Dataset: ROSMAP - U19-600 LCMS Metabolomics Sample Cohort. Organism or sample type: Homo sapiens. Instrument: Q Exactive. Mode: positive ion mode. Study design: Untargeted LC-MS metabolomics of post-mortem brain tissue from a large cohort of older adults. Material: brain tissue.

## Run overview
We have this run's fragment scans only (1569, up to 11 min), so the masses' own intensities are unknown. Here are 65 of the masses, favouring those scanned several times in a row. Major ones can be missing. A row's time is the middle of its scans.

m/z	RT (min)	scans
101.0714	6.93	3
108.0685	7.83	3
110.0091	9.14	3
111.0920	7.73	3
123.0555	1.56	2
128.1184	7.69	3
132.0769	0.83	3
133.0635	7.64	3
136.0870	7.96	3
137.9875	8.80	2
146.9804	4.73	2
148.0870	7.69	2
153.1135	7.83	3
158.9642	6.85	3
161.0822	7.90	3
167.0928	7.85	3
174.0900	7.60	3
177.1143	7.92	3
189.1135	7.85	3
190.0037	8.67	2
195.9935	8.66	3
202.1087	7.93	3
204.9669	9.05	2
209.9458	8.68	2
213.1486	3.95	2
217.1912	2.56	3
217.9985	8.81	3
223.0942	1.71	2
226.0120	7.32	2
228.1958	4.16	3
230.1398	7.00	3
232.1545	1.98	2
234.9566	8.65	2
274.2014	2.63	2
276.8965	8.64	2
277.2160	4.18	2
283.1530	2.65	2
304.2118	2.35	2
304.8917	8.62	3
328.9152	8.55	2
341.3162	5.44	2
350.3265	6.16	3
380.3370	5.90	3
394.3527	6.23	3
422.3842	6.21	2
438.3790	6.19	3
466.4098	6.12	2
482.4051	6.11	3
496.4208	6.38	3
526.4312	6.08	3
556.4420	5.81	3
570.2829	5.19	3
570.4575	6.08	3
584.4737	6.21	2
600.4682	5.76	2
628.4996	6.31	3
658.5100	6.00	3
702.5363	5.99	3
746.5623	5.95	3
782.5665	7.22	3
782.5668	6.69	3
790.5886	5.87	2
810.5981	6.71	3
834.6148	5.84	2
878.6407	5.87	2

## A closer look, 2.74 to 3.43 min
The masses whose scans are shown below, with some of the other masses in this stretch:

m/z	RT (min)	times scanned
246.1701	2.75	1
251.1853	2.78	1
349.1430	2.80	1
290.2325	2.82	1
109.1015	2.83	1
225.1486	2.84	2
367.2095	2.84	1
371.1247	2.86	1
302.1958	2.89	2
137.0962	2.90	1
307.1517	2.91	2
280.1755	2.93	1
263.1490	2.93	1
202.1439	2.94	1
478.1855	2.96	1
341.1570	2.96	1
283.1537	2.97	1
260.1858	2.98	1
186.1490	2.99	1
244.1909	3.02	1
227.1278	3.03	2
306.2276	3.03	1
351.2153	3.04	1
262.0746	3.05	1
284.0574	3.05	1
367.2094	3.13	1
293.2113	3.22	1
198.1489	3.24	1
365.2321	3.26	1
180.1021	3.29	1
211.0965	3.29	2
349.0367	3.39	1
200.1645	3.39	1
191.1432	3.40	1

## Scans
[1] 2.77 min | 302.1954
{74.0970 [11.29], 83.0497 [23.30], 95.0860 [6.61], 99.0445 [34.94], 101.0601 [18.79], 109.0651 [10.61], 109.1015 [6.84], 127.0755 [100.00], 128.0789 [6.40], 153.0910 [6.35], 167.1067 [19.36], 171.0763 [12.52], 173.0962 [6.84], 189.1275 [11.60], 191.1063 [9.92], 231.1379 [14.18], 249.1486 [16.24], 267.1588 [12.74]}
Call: C15H28NO5+; most likely C15H24O5 as [M+NH4]+. No structure assigned. Estimated probability 0.96.
Annotated peaks: 83.0497 C5H7O+; 95.0860 C7H11+; 99.0445 C5H7O2+; 101.0601 C5H9O2+; 109.0651 C7H9O+; 109.1015 C8H13+; 127.0755 C7H11O2+; 153.0910 C9H13O2+; 167.1067 C10H15O2+; 173.0962 C12H13O+; 189.1275 C13H17O+; 191.1063 C12H15O2+; 231.1379 C15H19O2+; 249.1486 C15H21O3+
Chance of each structure for C15H24O5 [M+NH4]+: 14-hydroxypentadecane-2,5,8,11-tetrone, CC(=O)CCC(=O)CCC(=O)CCC(=O)CCC(C)O, p=15%; other, p=85%

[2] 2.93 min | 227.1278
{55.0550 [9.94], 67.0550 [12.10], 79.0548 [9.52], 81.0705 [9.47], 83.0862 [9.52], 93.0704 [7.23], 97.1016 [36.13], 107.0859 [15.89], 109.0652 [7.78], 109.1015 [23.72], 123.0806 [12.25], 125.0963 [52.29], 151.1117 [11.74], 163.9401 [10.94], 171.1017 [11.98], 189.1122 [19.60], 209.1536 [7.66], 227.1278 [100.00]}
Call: The ion is C12H19O4+. Estimated probability 1.00.
Annotated peaks: 55.0550 C4H7+; 67.0550 C5H7+; 79.0548 C6H7+; 81.0705 C6H9+; 83.0862 C6H11+; 93.0704 C7H9+; 97.1016 C7H13+; 107.0859 C8H11+; 109.0652 C7H9O+; 109.1015 C8H13+; 123.0806 C8H11O+; 125.0963 C8H13O+; 151.1117 C10H15O+; 171.1017 C9H15O3+; 189.1122 C9H17O4+; 227.1278 precursor

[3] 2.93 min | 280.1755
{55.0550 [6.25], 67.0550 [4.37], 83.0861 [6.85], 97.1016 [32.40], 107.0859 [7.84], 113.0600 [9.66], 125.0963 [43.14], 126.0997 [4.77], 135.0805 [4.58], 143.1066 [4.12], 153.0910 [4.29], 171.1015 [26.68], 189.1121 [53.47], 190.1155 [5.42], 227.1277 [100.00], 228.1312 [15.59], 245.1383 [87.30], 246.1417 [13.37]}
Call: C12H26NO6+; most likely C12H22O6 as [M+NH4]+. No structure assigned. Estimated probability 1.00.
Annotated peaks: 55.0550 C4H7+; 67.0550 C5H7+; 83.0861 C6H11+; 97.1016 C7H13+; 107.0859 C8H11+; 113.0600 C6H9O2+; 125.0963 C8H13O+; 135.0805 C9H11O+; 143.1066 C8H15O2+; 153.0910 C9H13O2+; 171.1015 C9H15O3+; 189.1121 C9H17O4+; 227.1277 C12H19O4+; 245.1383 C12H21O5+

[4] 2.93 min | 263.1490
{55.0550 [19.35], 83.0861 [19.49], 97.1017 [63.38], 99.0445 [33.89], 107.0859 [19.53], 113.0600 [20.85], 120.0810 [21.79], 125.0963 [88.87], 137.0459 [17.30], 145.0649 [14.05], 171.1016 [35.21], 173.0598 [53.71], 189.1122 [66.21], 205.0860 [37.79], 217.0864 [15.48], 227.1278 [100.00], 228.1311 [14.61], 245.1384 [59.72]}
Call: Elutes with scan 3, and together they fit one molecule, C12H22O6, as [M+NH4]+ there and [M+H]+ here. The ion is then C12H23O6+.
Annotated peaks: 55.0550 C4H7+; 83.0861 C6H11+; 97.1017 C7H13+; 99.0445 C5H7O2+; 107.0859 C8H11+; 113.0600 C6H9O2+; 125.0963 C8H13O+; 137.0459 C4H9O5+; 145.0649 C10H9O+; 171.1016 C9H15O3+; 189.1122 C9H17O4+; 227.1278 C12H19O4+; 245.1384 C12H21O5+

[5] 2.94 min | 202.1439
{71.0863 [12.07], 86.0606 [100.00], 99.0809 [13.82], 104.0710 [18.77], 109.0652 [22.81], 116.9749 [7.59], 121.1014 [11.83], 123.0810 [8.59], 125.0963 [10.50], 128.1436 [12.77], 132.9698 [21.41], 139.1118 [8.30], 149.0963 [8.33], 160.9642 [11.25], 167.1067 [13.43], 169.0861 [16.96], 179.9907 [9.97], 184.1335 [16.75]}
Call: C10H20NO3+; most likely C10H19NO3 as [M+H]+. No structure assigned. Estimated probability 0.94.
Annotated peaks: 71.0863 C5H11+; 86.0606 C4H8NO+; 99.0809 C6H11O+; 104.0710 C4H10NO2+; 109.0652 C7H9O+; 121.1014 C9H13+; 123.0810 C8H11O+; 125.0963 C8H13O+; 128.1436 C8H18N+; 139.1118 C9H15O+; 149.0963 C10H13O+; 167.1067 C10H15O2+; 184.1335 C10H18NO2+

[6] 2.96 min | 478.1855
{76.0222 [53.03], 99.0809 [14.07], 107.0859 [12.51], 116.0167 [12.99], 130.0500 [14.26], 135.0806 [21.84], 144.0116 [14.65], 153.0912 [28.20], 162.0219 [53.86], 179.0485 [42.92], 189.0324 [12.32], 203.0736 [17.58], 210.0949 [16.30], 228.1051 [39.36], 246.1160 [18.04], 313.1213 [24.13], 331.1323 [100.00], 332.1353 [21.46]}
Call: C19H32N3O9S+; most likely C19H31N3O9S as [M+H]+. No structure assigned. Estimated probability 0.97. Class: Carboxylic acids and derivatives.
Annotated peaks: 76.0222 C2H6NS+; 99.0809 C6H11O+; 107.0859 C8H11+; 116.0167 C4H6NOS+; 130.0500 C5H8NO3+; 135.0806 C9H11O+; 144.0116 C5H6NO2S+; 153.0912 C9H13O2+; 162.0219 C5H8NO3S+; 179.0485 C5H11N2O3S+; 210.0949 C11H16NOS+; 228.1051 C11H18NO2S+; 246.1160 C11H20NO3S+; 331.1323 C14H23N2O5S+
Chance of each structure for C19H31N3O9S [M+H]+: CCCCCC(=O)C(CC(=O)O)SCC(NC(=O)CCC(N)C(=O)O)C(=O)NCC(=O)O (in silico), p=5%; NC(CCC(=O)NC(CSC1CC(=O)OC1CCCCCO)C(=O)NCC(=O)O)C(=O)O (in silico), p=4%; CCCCCC(=O)CC(SCC(NC(=O)CCC(N)C(=O)O)C(=O)NCC(=O)O)C(=O)O (in silico), p=3%; other, p=88%

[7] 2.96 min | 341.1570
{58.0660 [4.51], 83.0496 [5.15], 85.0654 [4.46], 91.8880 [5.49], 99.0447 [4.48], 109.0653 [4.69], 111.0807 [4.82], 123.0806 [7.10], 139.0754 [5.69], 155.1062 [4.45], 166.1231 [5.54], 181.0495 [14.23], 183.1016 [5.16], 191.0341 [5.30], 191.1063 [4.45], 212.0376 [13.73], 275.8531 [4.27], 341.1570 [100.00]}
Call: C15H26NaO7+; most likely C15H26O7 as [M+Na]+. No structure assigned. Another ion of the same compound would help confirm this. Estimated probability 0.92.
Annotated peaks: 83.0496 C5H7O+; 85.0654 C5H9O+; 99.0447 C5H7O2+; 109.0653 C7H9O+; 111.0807 C7H11O+; 123.0806 C8H11O+; 139.0754 C8H11O2+; 155.1062 C9H15O2+; 181.0495 C9H9O4+; 183.1016 C10H15O3+; 191.1063 C12H15O2+; 341.1570 precursor

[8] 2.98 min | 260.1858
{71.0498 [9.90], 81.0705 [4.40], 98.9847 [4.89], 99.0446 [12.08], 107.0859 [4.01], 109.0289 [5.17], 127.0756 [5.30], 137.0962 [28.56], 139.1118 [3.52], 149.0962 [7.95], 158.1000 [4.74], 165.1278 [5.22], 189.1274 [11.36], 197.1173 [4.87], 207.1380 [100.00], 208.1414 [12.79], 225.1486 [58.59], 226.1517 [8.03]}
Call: C13H26NO4+; most likely C13H22O4 as [M+NH4]+. No structure assigned. Estimated probability 0.98.
Annotated peaks: 71.0498 C4H7O+; 81.0705 C6H9+; 99.0446 C5H7O2+; 107.0859 C8H11+; 109.0289 C6H5O2+; 127.0756 C7H11O2+; 137.0962 C9H13O+; 149.0962 C10H13O+; 165.1278 C11H17O+; 189.1274 C13H17O+; 197.1173 C11H17O3+; 207.1380 C13H19O2+; 225.1486 C13H21O3+

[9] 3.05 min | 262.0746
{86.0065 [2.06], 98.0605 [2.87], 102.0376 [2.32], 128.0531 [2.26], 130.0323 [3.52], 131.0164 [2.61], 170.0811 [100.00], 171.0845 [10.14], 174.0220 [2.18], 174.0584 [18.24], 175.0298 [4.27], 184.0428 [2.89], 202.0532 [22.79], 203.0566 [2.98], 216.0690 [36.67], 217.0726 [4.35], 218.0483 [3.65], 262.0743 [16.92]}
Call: The ion is C10H16NO5S+. Estimated probability 0.97. Class: Carboxylic acids and derivatives.
Annotated peaks: 170.0811 C8H12NO3+; 174.0584 C7H12NO2S+; 202.0532 C8H12NO3S+; 216.0690 C9H14NO3S+; 262.0743 precursor
Chance of each structure for C10H17NO6S [M+H-H2O]+: O=C(O)CCCC(NC(CCS)C(=O)O)C(=O)O, p=6%; CSCCC(NC(CCC(=O)O)C(=O)O)C(=O)O, p=4%; other, p=90%

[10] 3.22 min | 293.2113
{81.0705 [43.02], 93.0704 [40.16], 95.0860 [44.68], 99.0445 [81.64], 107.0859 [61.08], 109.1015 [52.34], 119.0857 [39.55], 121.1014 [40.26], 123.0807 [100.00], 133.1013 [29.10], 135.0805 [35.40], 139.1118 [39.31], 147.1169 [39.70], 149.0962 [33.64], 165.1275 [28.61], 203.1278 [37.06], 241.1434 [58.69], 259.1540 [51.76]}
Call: The ion is C18H29O3+. Estimated probability 1.00.
Annotated peaks: 81.0705 C6H9+; 93.0704 C7H9+; 95.0860 C7H11+; 99.0445 C5H7O2+; 107.0859 C8H11+; 109.1015 C8H13+; 119.0857 C9H11+; 121.1014 C9H13+; 123.0807 C8H11O+; 133.1013 C10H13+; 135.0805 C9H11O+; 139.1118 C9H15O+; 147.1169 C11H15+; 149.0962 C10H13O+; 165.1275 C11H17O+

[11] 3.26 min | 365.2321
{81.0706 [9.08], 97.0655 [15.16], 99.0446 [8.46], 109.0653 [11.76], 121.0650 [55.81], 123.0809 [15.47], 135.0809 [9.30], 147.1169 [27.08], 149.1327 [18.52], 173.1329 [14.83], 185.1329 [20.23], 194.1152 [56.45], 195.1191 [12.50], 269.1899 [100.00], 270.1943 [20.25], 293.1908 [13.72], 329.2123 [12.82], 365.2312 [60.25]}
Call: C21H33O5+; most likely C21H32O5 as [M+H]+. No structure assigned. Estimated probability 0.93. Class: Steroids and steroid derivatives.
Annotated peaks: 81.0706 C6H9+; 97.0655 C6H9O+; 99.0446 C5H7O2+; 109.0653 C7H9O+; 121.0650 C8H9O+; 123.0809 C8H11O+; 135.0809 C9H11O+; 147.1169 C11H15+; 149.1327 C11H17+; 173.1329 C13H17+; 185.1329 C14H17+; 269.1899 C19H25O+; 293.1908 C21H25O+; 329.2123 C21H29O3+; 365.2312 precursor
Chance of each structure for C21H32O5 [M+H]+: 20alpha-Dihydrocortisol, CC12CCC(=O)C=C1CCC1C2C(O)CC2(C)C1CCC2(O)C(O)CO, p=46%; CC12C(=CC(=O)CC1O)CCC1C2CCC2(C)C1CCC2(O)C(O)CO, p=8%; other, p=46%

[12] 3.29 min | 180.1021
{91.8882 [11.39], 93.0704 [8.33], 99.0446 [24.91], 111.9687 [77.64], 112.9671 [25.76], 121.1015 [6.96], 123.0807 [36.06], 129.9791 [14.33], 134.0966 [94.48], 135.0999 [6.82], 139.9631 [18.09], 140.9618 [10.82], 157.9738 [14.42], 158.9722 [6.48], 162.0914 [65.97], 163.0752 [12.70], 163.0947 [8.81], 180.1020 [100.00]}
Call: C10H14NO2+; most likely C10H13NO2 as [M+H]+. No structure assigned. Estimated probability 0.94.
Annotated peaks: 93.0704 C7H9+; 99.0446 C5H7O2+; 121.1015 C9H13+; 123.0807 C8H11O+; 134.0966 C9H12N+; 162.0914 C10H12NO+; 163.0752 C10H11O2+; 180.1020 precursor

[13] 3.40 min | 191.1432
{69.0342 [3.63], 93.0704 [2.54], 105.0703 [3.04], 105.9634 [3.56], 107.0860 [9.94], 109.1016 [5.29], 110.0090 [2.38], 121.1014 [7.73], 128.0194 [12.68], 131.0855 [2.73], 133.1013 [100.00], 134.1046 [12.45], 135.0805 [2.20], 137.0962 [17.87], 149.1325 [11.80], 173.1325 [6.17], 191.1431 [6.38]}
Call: The ion is C13H19O+. Estimated probability 1.00.
Annotated peaks: 107.0860 C8H11+; 109.1016 C8H13+; 121.1014 C9H13+; 133.1013 C10H13+; 137.0962 C9H13O+; 149.1325 C11H17+; 173.1325 C13H17+; 191.1431 precursor

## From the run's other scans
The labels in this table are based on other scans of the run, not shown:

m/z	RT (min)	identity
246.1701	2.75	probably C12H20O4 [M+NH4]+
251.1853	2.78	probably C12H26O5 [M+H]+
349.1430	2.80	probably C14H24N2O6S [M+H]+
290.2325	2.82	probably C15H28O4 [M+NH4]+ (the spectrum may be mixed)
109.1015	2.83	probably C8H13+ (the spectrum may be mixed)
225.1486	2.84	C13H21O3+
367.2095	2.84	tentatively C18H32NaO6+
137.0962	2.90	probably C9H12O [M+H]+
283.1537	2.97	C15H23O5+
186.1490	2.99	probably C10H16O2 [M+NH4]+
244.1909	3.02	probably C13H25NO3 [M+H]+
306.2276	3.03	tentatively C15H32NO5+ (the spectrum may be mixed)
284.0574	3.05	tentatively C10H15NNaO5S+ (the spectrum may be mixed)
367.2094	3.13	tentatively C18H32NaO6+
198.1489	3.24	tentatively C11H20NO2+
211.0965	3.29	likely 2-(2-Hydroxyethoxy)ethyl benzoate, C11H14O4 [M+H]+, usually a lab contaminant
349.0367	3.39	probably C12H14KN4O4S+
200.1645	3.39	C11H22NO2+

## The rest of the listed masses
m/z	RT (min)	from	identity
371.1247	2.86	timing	probably [M+Na]+ of the molecule that gives 349.1430 (C14H24N2O6S)
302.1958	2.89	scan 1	probably C15H24O5 [M+NH4]+
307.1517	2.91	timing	probably [M+Na]+ of the molecule that gives 302.1958 (C15H24O5)
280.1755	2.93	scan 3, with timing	probably [M+NH4]+ of the molecule that gives 263.1490 (C12H22O6)
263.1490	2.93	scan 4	probably C12H22O6 [M+H]+
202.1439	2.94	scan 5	probably C10H19NO3 [M+H]+
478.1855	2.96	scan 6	probably C19H31N3O9S [M+H]+
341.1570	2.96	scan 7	probably C15H26O7 [M+Na]+
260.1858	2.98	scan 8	probably C13H22O4 [M+NH4]+
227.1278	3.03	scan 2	C12H19O4+
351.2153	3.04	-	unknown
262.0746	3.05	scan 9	C10H16NO5S+
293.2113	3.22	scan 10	C18H29O3+
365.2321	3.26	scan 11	probably C21H32O5 [M+H]+
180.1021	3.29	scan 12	probably C10H13NO2 [M+H]+
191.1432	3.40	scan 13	C13H19O+

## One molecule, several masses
- At 2.80 min, 2 masses probably come from one molecule, C14H24N2O6S: 349.1430 [M+H]+ and 371.1247 [M+Na]+.
- At 2.89 min, 2 masses probably come from one molecule, C15H24O5: 302.1958 [M+NH4]+ and 307.1517 [M+Na]+.
- At 2.93 min, 2 masses probably come from one molecule, C12H22O6: 263.1490 [M+H]+ and 280.1755 [M+NH4]+.